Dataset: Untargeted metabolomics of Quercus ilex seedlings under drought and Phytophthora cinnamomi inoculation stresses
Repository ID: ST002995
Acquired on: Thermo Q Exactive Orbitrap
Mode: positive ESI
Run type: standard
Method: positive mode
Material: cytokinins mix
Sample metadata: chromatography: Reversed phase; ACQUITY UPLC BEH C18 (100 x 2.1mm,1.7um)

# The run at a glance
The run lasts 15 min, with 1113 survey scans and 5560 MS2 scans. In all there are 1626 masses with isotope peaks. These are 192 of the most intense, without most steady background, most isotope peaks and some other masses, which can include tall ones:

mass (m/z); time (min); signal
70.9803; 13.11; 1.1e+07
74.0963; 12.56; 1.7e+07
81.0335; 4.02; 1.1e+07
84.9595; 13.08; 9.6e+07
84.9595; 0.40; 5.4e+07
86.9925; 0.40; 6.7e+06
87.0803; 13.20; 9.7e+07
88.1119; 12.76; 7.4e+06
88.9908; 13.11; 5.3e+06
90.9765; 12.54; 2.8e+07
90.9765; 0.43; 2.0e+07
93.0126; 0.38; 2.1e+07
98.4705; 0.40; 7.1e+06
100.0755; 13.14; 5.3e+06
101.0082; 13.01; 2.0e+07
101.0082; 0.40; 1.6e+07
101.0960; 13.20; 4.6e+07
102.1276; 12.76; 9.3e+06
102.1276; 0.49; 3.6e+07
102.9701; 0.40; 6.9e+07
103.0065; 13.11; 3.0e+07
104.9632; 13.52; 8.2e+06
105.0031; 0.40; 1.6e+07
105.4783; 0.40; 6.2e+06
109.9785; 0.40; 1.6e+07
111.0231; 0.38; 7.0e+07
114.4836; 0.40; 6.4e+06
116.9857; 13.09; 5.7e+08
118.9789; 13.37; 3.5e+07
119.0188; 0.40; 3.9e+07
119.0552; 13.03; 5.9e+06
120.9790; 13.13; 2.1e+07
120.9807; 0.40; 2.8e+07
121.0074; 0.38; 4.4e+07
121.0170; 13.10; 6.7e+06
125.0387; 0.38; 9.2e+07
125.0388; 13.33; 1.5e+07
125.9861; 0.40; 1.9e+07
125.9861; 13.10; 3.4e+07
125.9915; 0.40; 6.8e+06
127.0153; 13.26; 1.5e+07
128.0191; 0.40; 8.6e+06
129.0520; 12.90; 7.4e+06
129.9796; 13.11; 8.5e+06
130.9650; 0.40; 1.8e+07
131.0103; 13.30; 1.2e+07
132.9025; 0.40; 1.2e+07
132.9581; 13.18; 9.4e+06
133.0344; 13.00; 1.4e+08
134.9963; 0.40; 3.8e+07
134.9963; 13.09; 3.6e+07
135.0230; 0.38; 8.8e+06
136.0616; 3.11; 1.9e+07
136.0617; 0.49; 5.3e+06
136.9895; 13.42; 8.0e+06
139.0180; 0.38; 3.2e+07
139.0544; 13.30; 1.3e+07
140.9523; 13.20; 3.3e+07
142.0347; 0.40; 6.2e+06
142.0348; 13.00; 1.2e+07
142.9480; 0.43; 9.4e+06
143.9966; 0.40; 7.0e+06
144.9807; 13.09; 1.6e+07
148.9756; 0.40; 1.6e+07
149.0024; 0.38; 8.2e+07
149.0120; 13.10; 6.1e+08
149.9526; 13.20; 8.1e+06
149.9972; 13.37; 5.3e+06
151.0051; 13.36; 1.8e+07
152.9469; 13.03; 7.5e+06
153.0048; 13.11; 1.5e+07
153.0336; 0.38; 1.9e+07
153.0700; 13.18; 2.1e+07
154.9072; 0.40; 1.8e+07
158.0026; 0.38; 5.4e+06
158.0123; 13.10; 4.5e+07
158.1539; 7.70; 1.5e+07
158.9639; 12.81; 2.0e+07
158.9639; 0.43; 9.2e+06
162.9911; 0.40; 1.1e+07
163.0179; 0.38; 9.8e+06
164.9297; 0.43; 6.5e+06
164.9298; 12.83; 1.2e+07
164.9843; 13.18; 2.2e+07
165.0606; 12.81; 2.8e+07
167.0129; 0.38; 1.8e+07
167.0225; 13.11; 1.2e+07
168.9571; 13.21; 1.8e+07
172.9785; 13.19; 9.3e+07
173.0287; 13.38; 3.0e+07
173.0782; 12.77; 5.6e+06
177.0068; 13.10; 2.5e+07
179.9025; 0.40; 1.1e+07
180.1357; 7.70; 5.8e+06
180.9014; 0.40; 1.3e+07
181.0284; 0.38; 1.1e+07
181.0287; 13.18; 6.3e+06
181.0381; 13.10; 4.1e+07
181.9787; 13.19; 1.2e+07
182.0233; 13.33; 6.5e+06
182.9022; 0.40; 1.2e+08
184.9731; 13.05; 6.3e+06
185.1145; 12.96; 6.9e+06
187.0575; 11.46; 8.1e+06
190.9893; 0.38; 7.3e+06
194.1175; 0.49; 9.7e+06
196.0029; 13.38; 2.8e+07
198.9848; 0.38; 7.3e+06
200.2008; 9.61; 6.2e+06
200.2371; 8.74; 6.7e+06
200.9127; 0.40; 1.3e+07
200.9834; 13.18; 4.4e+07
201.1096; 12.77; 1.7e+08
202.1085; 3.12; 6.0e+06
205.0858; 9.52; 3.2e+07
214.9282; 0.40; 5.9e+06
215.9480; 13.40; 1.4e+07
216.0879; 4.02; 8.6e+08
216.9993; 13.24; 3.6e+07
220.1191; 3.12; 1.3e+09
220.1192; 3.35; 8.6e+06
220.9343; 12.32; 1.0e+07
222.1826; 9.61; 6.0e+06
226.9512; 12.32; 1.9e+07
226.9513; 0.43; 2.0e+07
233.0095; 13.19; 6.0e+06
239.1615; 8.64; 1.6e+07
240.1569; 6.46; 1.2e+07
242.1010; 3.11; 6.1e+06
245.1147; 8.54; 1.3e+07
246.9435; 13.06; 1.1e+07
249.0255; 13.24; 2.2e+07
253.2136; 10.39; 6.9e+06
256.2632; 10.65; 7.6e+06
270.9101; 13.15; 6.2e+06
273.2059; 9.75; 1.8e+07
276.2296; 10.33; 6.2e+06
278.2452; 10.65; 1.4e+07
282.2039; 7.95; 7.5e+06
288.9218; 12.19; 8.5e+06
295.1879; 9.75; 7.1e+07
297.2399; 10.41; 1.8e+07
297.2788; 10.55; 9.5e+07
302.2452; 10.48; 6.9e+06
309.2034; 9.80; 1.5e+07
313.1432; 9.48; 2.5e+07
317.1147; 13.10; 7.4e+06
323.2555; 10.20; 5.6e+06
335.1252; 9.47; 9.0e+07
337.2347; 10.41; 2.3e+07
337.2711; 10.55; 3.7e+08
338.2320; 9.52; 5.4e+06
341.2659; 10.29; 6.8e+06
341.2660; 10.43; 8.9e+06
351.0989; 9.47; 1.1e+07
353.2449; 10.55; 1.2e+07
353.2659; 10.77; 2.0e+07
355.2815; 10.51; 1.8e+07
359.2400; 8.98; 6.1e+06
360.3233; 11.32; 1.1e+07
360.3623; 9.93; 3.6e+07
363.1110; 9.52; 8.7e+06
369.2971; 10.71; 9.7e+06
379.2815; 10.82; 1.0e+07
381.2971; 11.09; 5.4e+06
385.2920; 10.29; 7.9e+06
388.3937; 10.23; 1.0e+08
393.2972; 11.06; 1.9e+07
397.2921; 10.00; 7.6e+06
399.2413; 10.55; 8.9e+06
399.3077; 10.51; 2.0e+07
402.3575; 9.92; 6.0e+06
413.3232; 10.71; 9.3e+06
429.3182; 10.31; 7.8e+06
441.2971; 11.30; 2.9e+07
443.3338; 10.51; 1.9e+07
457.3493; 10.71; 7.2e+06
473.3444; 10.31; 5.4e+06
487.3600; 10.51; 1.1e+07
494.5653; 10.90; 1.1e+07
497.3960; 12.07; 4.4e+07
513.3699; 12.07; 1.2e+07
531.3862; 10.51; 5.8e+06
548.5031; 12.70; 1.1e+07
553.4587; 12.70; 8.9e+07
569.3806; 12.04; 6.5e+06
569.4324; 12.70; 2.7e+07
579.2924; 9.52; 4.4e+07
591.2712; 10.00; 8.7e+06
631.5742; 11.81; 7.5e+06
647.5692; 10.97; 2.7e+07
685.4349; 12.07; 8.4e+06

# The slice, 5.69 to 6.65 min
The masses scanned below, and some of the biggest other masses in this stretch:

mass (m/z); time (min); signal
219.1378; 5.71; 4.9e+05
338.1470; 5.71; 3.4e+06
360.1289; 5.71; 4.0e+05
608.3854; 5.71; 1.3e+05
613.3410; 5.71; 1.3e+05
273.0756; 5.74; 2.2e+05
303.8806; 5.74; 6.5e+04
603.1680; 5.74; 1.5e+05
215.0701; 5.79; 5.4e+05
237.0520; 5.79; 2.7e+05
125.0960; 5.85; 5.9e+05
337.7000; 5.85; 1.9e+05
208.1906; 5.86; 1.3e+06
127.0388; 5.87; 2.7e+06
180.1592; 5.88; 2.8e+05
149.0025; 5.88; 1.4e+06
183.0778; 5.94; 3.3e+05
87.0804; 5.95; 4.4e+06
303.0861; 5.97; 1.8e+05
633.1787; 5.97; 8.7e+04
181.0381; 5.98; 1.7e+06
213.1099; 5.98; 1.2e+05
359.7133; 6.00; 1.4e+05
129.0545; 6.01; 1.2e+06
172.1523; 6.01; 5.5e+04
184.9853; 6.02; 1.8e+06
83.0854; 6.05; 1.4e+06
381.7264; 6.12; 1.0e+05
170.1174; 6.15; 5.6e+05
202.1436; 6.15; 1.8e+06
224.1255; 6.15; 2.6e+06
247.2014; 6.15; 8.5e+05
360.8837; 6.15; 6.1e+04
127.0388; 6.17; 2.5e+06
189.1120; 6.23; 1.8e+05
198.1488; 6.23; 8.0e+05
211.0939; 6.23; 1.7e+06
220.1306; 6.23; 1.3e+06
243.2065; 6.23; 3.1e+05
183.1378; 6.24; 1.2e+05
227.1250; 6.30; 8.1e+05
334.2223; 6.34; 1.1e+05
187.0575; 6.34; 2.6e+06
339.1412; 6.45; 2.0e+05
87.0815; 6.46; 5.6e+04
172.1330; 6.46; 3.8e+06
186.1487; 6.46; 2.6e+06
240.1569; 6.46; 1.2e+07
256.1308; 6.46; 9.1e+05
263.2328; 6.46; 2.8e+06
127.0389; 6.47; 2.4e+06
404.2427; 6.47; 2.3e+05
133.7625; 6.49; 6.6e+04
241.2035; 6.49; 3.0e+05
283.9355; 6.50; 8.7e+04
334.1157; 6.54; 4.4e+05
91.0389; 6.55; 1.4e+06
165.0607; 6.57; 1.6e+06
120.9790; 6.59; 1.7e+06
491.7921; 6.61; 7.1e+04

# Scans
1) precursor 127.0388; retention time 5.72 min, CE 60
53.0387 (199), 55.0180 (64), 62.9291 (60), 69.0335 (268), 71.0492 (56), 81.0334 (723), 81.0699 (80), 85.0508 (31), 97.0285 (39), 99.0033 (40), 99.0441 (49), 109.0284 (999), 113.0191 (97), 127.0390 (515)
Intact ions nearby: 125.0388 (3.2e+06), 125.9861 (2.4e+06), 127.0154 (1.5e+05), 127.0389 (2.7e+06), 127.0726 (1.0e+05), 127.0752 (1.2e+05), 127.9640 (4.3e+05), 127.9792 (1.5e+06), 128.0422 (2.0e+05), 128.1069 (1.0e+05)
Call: Ion formula C6H7O3+; adduct and structure open. (p = 1.00).
Fragment ions: 127.0390: C6H7O3+ (precursor) | 109.0284: C6H5O2+ loss of H2O | 99.0441: C5H7O2+ loss of CO | 81.0334: C5H5O+ loss of CH2O2 | 71.0492: C4H7O+ loss of C2O2 | 69.0335: C4H5O+ loss of C2H2O2 | 55.0180: C3H3O+ loss of C3H4O2 | 53.0387: C4H5+ loss of C2H2O3

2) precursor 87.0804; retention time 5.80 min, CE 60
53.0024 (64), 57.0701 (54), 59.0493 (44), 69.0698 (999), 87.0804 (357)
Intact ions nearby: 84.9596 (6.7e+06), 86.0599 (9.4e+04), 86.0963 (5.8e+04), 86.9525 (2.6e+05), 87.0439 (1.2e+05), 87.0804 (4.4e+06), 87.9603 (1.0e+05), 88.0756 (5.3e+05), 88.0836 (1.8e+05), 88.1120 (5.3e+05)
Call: Likely formula C5H10O ([M+H]+, ion C5H11O+). (p = 0.99).
Ranked candidates for C5H10O [M+H]+: Cyclopentanol, OC1CCCC1: 0.25 | 2-Methyltetrahydrofuran, CC1CCCO1: 0.05 | Isoprenol, C=C(C)CCO: 0.04 | Tetrahydropyran, C1CCOCC1: 0.03 | other: 0.63
Fragment ions: 87.0804: C5H11O+ (precursor) | 69.0698: C5H9+ loss of H2O | 59.0493: C3H7O+ loss of C2H4 | 57.0701: C4H9+ loss of CH2O

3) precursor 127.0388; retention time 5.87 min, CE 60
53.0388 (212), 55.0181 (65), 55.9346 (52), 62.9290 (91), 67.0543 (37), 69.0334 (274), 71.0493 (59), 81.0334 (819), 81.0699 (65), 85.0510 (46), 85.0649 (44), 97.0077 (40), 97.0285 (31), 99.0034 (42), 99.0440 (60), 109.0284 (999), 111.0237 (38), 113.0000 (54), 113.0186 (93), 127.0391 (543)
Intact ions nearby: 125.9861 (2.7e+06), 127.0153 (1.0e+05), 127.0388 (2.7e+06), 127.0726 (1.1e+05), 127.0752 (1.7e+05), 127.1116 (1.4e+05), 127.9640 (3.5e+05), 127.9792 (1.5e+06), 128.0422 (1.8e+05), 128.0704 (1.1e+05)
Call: Ion formula C6H7O3+; adduct and structure open. (p = 1.00).
Fragment ions: 127.0391: C6H7O3+ (precursor) | 109.0284: C6H5O2+ loss of H2O | 99.0440: C5H7O2+ loss of CO | 81.0334: C5H5O+ loss of CH2O2 | 71.0493: C4H7O+ loss of C2O2 | 69.0334: C4H5O+ loss of C2H2O2 | 55.0181: C3H3O+ loss of C3H4O2 | 53.0388: C4H5+ loss of C2H2O3

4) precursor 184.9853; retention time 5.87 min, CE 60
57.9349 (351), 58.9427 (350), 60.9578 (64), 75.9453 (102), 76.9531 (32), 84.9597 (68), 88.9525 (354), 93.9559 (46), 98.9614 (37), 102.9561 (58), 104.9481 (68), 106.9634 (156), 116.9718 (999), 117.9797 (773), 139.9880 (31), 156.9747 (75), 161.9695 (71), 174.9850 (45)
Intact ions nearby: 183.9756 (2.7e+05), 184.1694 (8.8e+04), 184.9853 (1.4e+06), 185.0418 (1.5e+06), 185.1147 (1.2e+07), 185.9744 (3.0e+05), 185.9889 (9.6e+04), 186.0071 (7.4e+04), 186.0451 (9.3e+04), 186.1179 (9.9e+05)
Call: Reads as inorganic or metal-containing ion. (p = 0.65) The spectrum may be mixed.

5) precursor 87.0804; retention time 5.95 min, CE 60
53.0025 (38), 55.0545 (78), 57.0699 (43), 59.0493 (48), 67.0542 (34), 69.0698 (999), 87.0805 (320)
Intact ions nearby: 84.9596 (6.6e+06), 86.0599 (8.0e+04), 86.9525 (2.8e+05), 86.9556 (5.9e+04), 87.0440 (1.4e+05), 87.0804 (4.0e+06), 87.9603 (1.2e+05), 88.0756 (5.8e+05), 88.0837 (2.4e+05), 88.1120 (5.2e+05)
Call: Likely formula C5H10O ([M+H]+, ion C5H11O+). (p = 0.99).
Ranked candidates for C5H10O [M+H]+: Cyclopentanol, OC1CCCC1: 0.25 | 2-Methyltetrahydrofuran, CC1CCCO1: 0.05 | Isoprenol, C=C(C)CCO: 0.04 | Tetrahydropyran, C1CCOCC1: 0.03 | other: 0.63
Fragment ions: 87.0805: C5H11O+ (precursor) | 69.0698: C5H9+ loss of H2O | 59.0493: C3H7O+ loss of C2H4 | 57.0699: C4H9+ loss of CH2O | 55.0545: C4H7+ loss of CH4O

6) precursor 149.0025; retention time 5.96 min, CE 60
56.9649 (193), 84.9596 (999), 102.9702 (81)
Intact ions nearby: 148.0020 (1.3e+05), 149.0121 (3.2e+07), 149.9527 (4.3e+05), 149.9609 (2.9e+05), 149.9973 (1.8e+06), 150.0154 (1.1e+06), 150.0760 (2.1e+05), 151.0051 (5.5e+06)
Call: Reads as inorganic or metal-containing ion. (p = 0.80) The spectrum may be mixed.

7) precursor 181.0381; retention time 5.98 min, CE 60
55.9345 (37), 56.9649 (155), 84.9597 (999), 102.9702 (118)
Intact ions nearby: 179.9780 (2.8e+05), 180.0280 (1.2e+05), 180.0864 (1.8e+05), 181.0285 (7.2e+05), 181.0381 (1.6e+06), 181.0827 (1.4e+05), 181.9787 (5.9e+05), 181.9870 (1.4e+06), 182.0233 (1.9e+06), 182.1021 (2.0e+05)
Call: Reads as inorganic or metal-containing ion. (p = 0.80)

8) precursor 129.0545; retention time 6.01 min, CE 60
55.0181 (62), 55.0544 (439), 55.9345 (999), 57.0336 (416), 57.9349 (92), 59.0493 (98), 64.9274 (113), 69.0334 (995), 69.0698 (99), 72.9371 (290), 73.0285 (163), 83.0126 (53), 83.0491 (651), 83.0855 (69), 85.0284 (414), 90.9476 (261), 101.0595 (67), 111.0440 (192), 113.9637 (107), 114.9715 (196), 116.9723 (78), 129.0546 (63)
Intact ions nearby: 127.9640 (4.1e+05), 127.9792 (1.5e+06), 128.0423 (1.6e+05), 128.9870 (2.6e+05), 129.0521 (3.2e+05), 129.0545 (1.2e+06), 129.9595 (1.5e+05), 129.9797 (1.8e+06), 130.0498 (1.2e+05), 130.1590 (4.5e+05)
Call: Ion formula C6H9O3+; adduct and structure open. (p = 1.00).
Fragment ions: 129.0546: C6H9O3+ (precursor) | 111.0440: C6H7O2+ loss of H2O | 101.0595: C5H9O2+ loss of CO | 85.0284: C4H5O2+ loss of C2H4O | 83.0491: C5H7O+ loss of CH2O2 | 83.0126: C4H3O2+ loss of C2H6O | 73.0285: C3H5O2+ loss of C3H4O | 69.0334: C4H5O+ loss of C2H4O2 | 59.0493: C3H7O+ loss of C3H2O2 | 57.0336: C3H5O+ loss of C3H4O2 | 55.0544: C4H7+ loss of C2H2O3 | 55.0181: C3H3O+ loss of C3H6O2

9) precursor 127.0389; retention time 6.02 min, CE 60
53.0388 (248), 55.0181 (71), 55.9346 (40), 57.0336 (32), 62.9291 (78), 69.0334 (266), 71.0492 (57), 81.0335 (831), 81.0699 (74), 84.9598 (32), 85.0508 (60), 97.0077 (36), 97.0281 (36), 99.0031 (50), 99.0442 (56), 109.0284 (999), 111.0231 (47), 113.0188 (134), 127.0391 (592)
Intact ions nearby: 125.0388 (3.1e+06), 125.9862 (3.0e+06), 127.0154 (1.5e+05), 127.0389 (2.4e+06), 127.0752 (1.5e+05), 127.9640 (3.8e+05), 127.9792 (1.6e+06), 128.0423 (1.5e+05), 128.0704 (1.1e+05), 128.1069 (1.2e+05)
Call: Ion formula C6H7O3+; adduct and structure open. (p = 1.00). Class: Organooxygen compounds.
Fragment ions: 127.0391: C6H7O3+ (precursor) | 109.0284: C6H5O2+ loss of H2O | 99.0442: C5H7O2+ loss of CO | 81.0335: C5H5O+ loss of CH2O2 | 71.0492: C4H7O+ loss of C2O2 | 69.0334: C4H5O+ loss of C2H2O2 | 55.0181: C3H3O+ loss of C3H4O2 | 53.0388: C4H5+ loss of C2H2O3

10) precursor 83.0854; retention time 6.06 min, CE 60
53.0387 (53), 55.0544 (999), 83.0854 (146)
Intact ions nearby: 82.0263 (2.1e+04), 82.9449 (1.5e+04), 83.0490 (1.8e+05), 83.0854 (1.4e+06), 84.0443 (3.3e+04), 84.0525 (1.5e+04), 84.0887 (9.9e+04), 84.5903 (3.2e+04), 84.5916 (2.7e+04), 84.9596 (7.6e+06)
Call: Ion formula C6H11+; adduct and structure open. (p = 0.99).
Fragment ions: 83.0854: C6H11+ (precursor) | 55.0544: C4H7+ loss of C2H4 | 53.0387: C4H5+ loss of C2H6

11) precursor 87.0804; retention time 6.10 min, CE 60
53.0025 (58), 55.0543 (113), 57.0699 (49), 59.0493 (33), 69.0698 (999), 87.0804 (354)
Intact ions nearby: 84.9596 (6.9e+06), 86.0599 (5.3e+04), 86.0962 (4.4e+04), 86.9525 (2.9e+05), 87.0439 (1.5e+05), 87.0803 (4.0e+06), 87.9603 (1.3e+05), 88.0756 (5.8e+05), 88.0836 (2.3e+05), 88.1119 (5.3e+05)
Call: Likely formula C5H10O ([M+H]+, ion C5H11O+). (p = 0.99).
Ranked candidates for C5H10O [M+H]+: Cyclopentanol, OC1CCCC1: 0.25 | 2-Methyltetrahydrofuran, CC1CCCO1: 0.05 | Isoprenol, C=C(C)CCO: 0.04 | Tetrahydropyran, C1CCOCC1: 0.03 | other: 0.63
Fragment ions: 87.0804: C5H11O+ (precursor) | 69.0698: C5H9+ loss of H2O | 57.0699: C4H9+ loss of CH2O | 55.0543: C4H7+ loss of CH4O

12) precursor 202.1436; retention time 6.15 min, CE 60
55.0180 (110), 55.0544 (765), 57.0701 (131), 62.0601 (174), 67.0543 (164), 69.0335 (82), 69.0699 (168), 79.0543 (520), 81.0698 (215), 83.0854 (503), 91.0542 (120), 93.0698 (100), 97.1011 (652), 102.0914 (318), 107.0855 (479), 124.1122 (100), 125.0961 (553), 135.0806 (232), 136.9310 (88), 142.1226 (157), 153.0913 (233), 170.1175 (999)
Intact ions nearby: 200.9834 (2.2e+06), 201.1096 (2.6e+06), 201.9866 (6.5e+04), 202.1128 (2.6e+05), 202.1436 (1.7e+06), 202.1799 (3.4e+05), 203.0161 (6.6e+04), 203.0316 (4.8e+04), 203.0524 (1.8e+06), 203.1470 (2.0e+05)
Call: Likely formula C10H19NO3 ([M+H]+, ion C10H20NO3+). (p = 0.92).
Ranked candidates for C10H19NO3 [M+H]+: methyl 9-amino-9-oxononanoate, COC(=O)CCCCCCCC(N)=O: 0.18 | other: 0.82
Fragment ions: 170.1175: C9H16NO2+ loss of CH4O | 153.0913: C9H13O2+ | 142.1226: C8H16NO+ loss of C2H4O2 | 135.0806: C9H11O+ | 125.0961: C8H13O+ loss of C2H7NO2 | 124.1122: C8H14N+ loss of C2H6O3 | 107.0855: C8H11+ | 102.0914: C5H12NO+ | 97.1011: C7H13+ | 93.0698: C7H9+ | 91.0542: C7H7+ | 83.0854: C6H11+ | 81.0698: C6H9+ | 79.0543: C6H7+ | 69.0699: C5H9+ | 69.0335: C4H5O+ | 67.0543: C5H7+ | 62.0601: C2H8NO+ | 57.0701: C4H9+ | 55.0544: C4H7+ | 55.0180: C3H3O+

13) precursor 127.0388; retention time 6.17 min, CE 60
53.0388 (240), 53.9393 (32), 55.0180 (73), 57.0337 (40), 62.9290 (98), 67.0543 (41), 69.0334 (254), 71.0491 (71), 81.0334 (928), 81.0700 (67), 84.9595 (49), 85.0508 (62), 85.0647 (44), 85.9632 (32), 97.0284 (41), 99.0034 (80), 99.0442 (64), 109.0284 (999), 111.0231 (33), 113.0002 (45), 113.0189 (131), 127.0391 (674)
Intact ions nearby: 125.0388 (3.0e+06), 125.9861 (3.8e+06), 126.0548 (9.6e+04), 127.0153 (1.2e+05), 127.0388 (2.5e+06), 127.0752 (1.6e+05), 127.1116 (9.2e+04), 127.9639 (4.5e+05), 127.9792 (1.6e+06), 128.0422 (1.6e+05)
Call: Ion formula C6H7O3+; adduct and structure open. (p = 1.00).
Fragment ions: 127.0391: C6H7O3+ (precursor) | 109.0284: C6H5O2+ loss of H2O | 99.0442: C5H7O2+ loss of CO | 97.0284: C5H5O2+ loss of CH2O | 81.0334: C5H5O+ loss of CH2O2 | 71.0491: C4H7O+ loss of C2O2 | 69.0334: C4H5O+ loss of C2H2O2 | 57.0337: C3H5O+ loss of C3H2O2 | 55.0180: C3H3O+ loss of C3H4O2 | 53.0388: C4H5+ loss of C2H2O3

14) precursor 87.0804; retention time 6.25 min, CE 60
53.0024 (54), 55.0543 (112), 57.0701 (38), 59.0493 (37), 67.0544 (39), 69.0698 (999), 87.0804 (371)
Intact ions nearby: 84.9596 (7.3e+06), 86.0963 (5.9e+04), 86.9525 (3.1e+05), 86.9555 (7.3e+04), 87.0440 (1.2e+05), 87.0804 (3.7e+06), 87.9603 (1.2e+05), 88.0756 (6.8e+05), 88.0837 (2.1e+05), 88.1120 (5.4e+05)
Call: Likely formula C5H10O ([M+H]+, ion C5H11O+). (p = 0.99).
Ranked candidates for C5H10O [M+H]+: Cyclopentanol, OC1CCCC1: 0.25 | 2-Methyltetrahydrofuran, CC1CCCO1: 0.05 | Isoprenol, C=C(C)CCO: 0.04 | Tetrahydropyran, C1CCOCC1: 0.03 | other: 0.63
Fragment ions: 87.0804: C5H11O+ (precursor) | 69.0698: C5H9+ loss of H2O | 55.0543: C4H7+ loss of CH4O

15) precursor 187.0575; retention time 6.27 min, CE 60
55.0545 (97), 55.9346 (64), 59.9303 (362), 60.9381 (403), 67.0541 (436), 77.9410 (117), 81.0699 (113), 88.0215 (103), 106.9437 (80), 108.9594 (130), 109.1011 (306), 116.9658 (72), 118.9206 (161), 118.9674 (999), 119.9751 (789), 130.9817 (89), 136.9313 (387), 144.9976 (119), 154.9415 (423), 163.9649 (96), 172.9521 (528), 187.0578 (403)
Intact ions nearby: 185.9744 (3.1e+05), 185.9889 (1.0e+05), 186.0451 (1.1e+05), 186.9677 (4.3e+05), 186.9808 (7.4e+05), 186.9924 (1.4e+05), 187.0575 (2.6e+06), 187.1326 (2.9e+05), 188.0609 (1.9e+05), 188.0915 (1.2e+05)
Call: Reads as inorganic or metal-containing ion. (p = 0.80)

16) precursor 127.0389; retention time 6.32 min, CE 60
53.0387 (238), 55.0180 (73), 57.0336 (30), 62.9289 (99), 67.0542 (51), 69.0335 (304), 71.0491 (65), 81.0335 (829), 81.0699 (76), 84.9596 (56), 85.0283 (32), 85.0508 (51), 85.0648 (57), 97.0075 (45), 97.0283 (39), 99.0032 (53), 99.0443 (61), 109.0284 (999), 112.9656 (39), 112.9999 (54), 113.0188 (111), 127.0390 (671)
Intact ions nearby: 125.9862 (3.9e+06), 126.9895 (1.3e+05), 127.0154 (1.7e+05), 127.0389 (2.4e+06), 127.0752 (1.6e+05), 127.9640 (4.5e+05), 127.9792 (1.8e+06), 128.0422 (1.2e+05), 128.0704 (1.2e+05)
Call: Ion formula C6H7O3+; adduct and structure open. (p = 1.00).
Fragment ions: 127.0390: C6H7O3+ (precursor) | 109.0284: C6H5O2+ loss of H2O | 99.0443: C5H7O2+ loss of CO | 81.0335: C5H5O+ loss of CH2O2 | 71.0491: C4H7O+ loss of C2O2 | 69.0335: C4H5O+ loss of C2H2O2 | 55.0180: C3H3O+ loss of C3H4O2 | 53.0387: C4H5+ loss of C2H2O3

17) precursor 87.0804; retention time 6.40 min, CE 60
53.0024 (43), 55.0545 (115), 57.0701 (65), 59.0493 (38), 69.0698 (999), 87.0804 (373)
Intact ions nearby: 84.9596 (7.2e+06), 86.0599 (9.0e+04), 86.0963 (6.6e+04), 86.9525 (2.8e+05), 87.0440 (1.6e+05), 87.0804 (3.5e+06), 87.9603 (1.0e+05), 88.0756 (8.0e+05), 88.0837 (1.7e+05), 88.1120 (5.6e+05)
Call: Likely formula C5H10O ([M+H]+, ion C5H11O+). (p = 0.98).
Ranked candidates for C5H10O [M+H]+: Cyclopentanol, OC1CCCC1: 0.25 | 2-Methyltetrahydrofuran, CC1CCCO1: 0.05 | Isoprenol, C=C(C)CCO: 0.04 | Tetrahydropyran, C1CCOCC1: 0.03 | other: 0.63
Fragment ions: 87.0804: C5H11O+ (precursor) | 69.0698: C5H9+ loss of H2O | 57.0701: C4H9+ loss of CH2O | 55.0545: C4H7+ loss of CH4O

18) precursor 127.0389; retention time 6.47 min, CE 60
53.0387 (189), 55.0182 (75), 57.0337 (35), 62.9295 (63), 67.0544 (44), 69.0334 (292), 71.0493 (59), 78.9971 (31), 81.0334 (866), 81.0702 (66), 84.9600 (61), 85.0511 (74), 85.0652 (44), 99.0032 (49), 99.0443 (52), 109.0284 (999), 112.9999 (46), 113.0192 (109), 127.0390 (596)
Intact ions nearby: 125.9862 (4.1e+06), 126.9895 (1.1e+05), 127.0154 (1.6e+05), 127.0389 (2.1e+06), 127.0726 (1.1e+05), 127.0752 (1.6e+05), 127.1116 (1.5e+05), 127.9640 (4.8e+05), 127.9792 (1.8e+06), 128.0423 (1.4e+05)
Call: Ion formula C6H7O3+; adduct and structure open. (p = 1.00). Class: Organooxygen compounds.
Fragment ions: 127.0390: C6H7O3+ (precursor) | 109.0284: C6H5O2+ loss of H2O | 99.0443: C5H7O2+ loss of CO | 81.0334: C5H5O+ loss of CH2O2 | 71.0493: C4H7O+ loss of C2O2 | 69.0334: C4H5O+ loss of C2H2O2 | 55.0182: C3H3O+ loss of C3H4O2 | 53.0387: C4H5+ loss of C2H2O3

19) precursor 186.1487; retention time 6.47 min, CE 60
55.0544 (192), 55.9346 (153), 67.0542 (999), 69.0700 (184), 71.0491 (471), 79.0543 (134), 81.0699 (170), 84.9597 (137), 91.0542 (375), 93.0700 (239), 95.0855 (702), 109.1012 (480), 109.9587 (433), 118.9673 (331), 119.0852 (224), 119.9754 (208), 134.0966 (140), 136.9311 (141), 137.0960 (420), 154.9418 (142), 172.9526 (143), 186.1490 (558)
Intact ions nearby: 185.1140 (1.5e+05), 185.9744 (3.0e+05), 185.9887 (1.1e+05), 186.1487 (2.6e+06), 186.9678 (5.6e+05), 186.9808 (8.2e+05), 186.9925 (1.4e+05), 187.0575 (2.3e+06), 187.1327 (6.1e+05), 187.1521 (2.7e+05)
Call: Likely formula C10H19NO2 ([M+H]+, ion C10H20NO2+). (p = 0.98).
Fragment ions: 186.1490: C10H20NO2+ (precursor) | 137.0960: C9H13O+ | 134.0966: C9H12N+ | 119.0852: C9H11+ | 109.1012: C8H13+ loss of C2H7NO2 | 95.0855: C7H11+ loss of C3H9NO2 | 93.0700: C7H9+ | 91.0542: C7H7+ | 81.0699: C6H9+ | 79.0543: C6H7+ | 71.0491: C4H7O+ | 69.0700: C5H9+ | 67.0542: C5H7+ | 55.0544: C4H7+

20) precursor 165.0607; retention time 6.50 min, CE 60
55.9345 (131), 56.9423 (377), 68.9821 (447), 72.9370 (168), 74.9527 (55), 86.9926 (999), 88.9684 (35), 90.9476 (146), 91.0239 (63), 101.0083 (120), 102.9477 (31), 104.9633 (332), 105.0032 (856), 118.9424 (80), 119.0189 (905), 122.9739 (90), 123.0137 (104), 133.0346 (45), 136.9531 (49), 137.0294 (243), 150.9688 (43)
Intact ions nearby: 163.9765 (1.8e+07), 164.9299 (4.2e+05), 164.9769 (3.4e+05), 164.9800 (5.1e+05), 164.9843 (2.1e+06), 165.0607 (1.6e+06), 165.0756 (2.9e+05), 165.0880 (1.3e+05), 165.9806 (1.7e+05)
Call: Probably not a sample metabolite as such: magnesium adduct ion, MgC4H13O5+. (p = 0.82) The spectrum may be mixed.

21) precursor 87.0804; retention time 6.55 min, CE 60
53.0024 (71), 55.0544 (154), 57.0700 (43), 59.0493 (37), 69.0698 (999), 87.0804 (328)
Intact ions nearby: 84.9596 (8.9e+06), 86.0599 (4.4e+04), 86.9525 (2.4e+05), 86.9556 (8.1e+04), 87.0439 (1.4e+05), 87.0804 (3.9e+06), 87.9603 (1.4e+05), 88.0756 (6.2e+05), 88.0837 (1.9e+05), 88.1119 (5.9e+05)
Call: Likely formula C5H10O ([M+H]+, ion C5H11O+). (p = 0.98).
Ranked candidates for C5H10O [M+H]+: Cyclopentanol, OC1CCCC1: 0.25 | 2-Methyltetrahydrofuran, CC1CCCO1: 0.05 | Isoprenol, C=C(C)CCO: 0.04 | Tetrahydropyran, C1CCOCC1: 0.03 | other: 0.63
Fragment ions: 87.0804: C5H11O+ (precursor) | 69.0698: C5H9+ loss of H2O | 57.0700: C4H9+ loss of CH2O | 55.0544: C4H7+ loss of CH4O

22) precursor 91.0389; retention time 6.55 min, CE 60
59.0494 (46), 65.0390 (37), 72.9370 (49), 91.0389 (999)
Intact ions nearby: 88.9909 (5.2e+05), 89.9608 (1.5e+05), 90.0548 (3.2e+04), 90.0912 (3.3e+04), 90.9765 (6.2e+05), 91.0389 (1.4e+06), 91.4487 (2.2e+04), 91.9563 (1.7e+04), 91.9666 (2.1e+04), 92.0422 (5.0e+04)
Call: Likely formula C3H6O3 ([M+H]+, ion C3H7O3+).

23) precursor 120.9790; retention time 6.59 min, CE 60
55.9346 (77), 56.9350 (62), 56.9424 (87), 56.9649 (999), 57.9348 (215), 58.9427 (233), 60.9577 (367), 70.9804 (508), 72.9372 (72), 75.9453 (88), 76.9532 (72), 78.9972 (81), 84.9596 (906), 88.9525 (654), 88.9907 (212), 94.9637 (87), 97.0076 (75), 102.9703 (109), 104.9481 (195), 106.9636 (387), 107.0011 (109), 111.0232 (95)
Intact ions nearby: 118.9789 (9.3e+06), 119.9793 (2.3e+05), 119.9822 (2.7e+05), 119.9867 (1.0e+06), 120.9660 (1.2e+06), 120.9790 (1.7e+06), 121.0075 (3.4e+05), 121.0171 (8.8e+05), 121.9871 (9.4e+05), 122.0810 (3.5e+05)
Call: Losses from the precursor: CH4O to 88.9525, C2H4O2 to 60.9577. No formula scored well. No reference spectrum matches. The spectrum may be mixed.

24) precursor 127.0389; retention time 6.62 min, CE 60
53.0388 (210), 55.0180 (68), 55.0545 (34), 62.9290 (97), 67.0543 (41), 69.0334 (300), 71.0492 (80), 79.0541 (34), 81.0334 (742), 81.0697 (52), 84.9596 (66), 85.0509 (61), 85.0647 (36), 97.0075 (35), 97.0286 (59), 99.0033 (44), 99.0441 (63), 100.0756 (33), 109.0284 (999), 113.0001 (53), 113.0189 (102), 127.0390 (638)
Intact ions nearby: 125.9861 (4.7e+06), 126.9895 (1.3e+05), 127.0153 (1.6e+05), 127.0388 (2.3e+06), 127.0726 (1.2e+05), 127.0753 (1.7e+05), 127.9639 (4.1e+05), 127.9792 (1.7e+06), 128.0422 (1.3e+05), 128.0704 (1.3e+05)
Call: Ion formula C6H7O3+; adduct and structure open. (p = 1.00). Class: Organooxygen compounds.
Fragment ions: 127.0390: C6H7O3+ (precursor) | 109.0284: C6H5O2+ loss of H2O | 99.0441: C5H7O2+ loss of CO | 97.0286: C5H5O2+ loss of CH2O | 81.0334: C5H5O+ loss of CH2O2 | 71.0492: C4H7O+ loss of C2O2 | 69.0334: C4H5O+ loss of C2H2O2 | 55.0180: C3H3O+ loss of C3H4O2 | 53.0388: C4H5+ loss of C2H2O3

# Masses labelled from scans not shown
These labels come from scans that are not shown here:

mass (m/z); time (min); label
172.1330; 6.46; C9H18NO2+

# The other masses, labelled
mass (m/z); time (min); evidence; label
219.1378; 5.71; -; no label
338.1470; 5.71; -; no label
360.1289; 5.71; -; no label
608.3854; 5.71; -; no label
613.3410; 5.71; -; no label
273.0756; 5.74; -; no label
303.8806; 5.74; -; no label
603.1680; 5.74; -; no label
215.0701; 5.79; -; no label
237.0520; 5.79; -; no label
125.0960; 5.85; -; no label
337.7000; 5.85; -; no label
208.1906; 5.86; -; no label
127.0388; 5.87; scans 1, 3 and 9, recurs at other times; C6H7O3+ (perhaps background, or a peak's tail)
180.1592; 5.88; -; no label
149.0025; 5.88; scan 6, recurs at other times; probably an inorganic or metal-containing ion (perhaps background, or a peak's tail)
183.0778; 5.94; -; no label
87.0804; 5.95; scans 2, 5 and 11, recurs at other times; probably C5H10O [M+H]+ (perhaps background, or a peak's tail)
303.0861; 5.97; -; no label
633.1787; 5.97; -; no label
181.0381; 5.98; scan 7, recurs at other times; probably an inorganic or metal-containing ion (perhaps background, or a peak's tail)
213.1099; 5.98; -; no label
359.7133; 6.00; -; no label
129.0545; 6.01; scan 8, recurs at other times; C6H9O3+ (perhaps background, or a peak's tail)
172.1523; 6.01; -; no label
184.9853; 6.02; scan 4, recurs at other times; probably an inorganic or metal-containing ion (perhaps background, or a peak's tail)
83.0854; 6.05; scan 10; C6H11+
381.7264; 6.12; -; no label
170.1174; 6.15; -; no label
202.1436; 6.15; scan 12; probably C10H19NO3 [M+H]+
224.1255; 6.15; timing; probably [M+Na]+ of the molecule that gives 202.1436 (C10H19NO3)
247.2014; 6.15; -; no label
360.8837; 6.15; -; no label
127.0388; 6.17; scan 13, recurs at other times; C6H7O3+ (perhaps background, or a peak's tail)
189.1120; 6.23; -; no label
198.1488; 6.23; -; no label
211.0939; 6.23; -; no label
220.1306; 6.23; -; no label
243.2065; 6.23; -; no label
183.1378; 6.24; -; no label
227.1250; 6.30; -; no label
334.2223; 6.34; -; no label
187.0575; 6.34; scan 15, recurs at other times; probably an inorganic or metal-containing ion (perhaps background, or a peak's tail)
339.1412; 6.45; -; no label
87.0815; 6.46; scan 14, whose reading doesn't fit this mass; no label
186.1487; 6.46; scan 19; probably C10H19NO2 [M+H]+
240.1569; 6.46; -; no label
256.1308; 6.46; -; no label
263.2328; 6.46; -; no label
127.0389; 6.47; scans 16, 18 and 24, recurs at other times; C6H7O3+ (perhaps background, or a peak's tail)
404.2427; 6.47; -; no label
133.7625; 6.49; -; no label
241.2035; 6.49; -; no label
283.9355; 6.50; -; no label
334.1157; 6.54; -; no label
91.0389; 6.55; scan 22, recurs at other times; probably C3H6O3 [M+H]+ (perhaps background, or a peak's tail)
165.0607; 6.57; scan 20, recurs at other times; probably a magnesium adduct ion (perhaps background, or a peak's tail)
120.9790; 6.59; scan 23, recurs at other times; no label (perhaps background, or a peak's tail)
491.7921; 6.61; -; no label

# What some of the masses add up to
- At 6.15 min, 2 masses probably come from one molecule, C10H19NO3: 202.1436 [M+H]+ and 224.1255 [M+Na]+.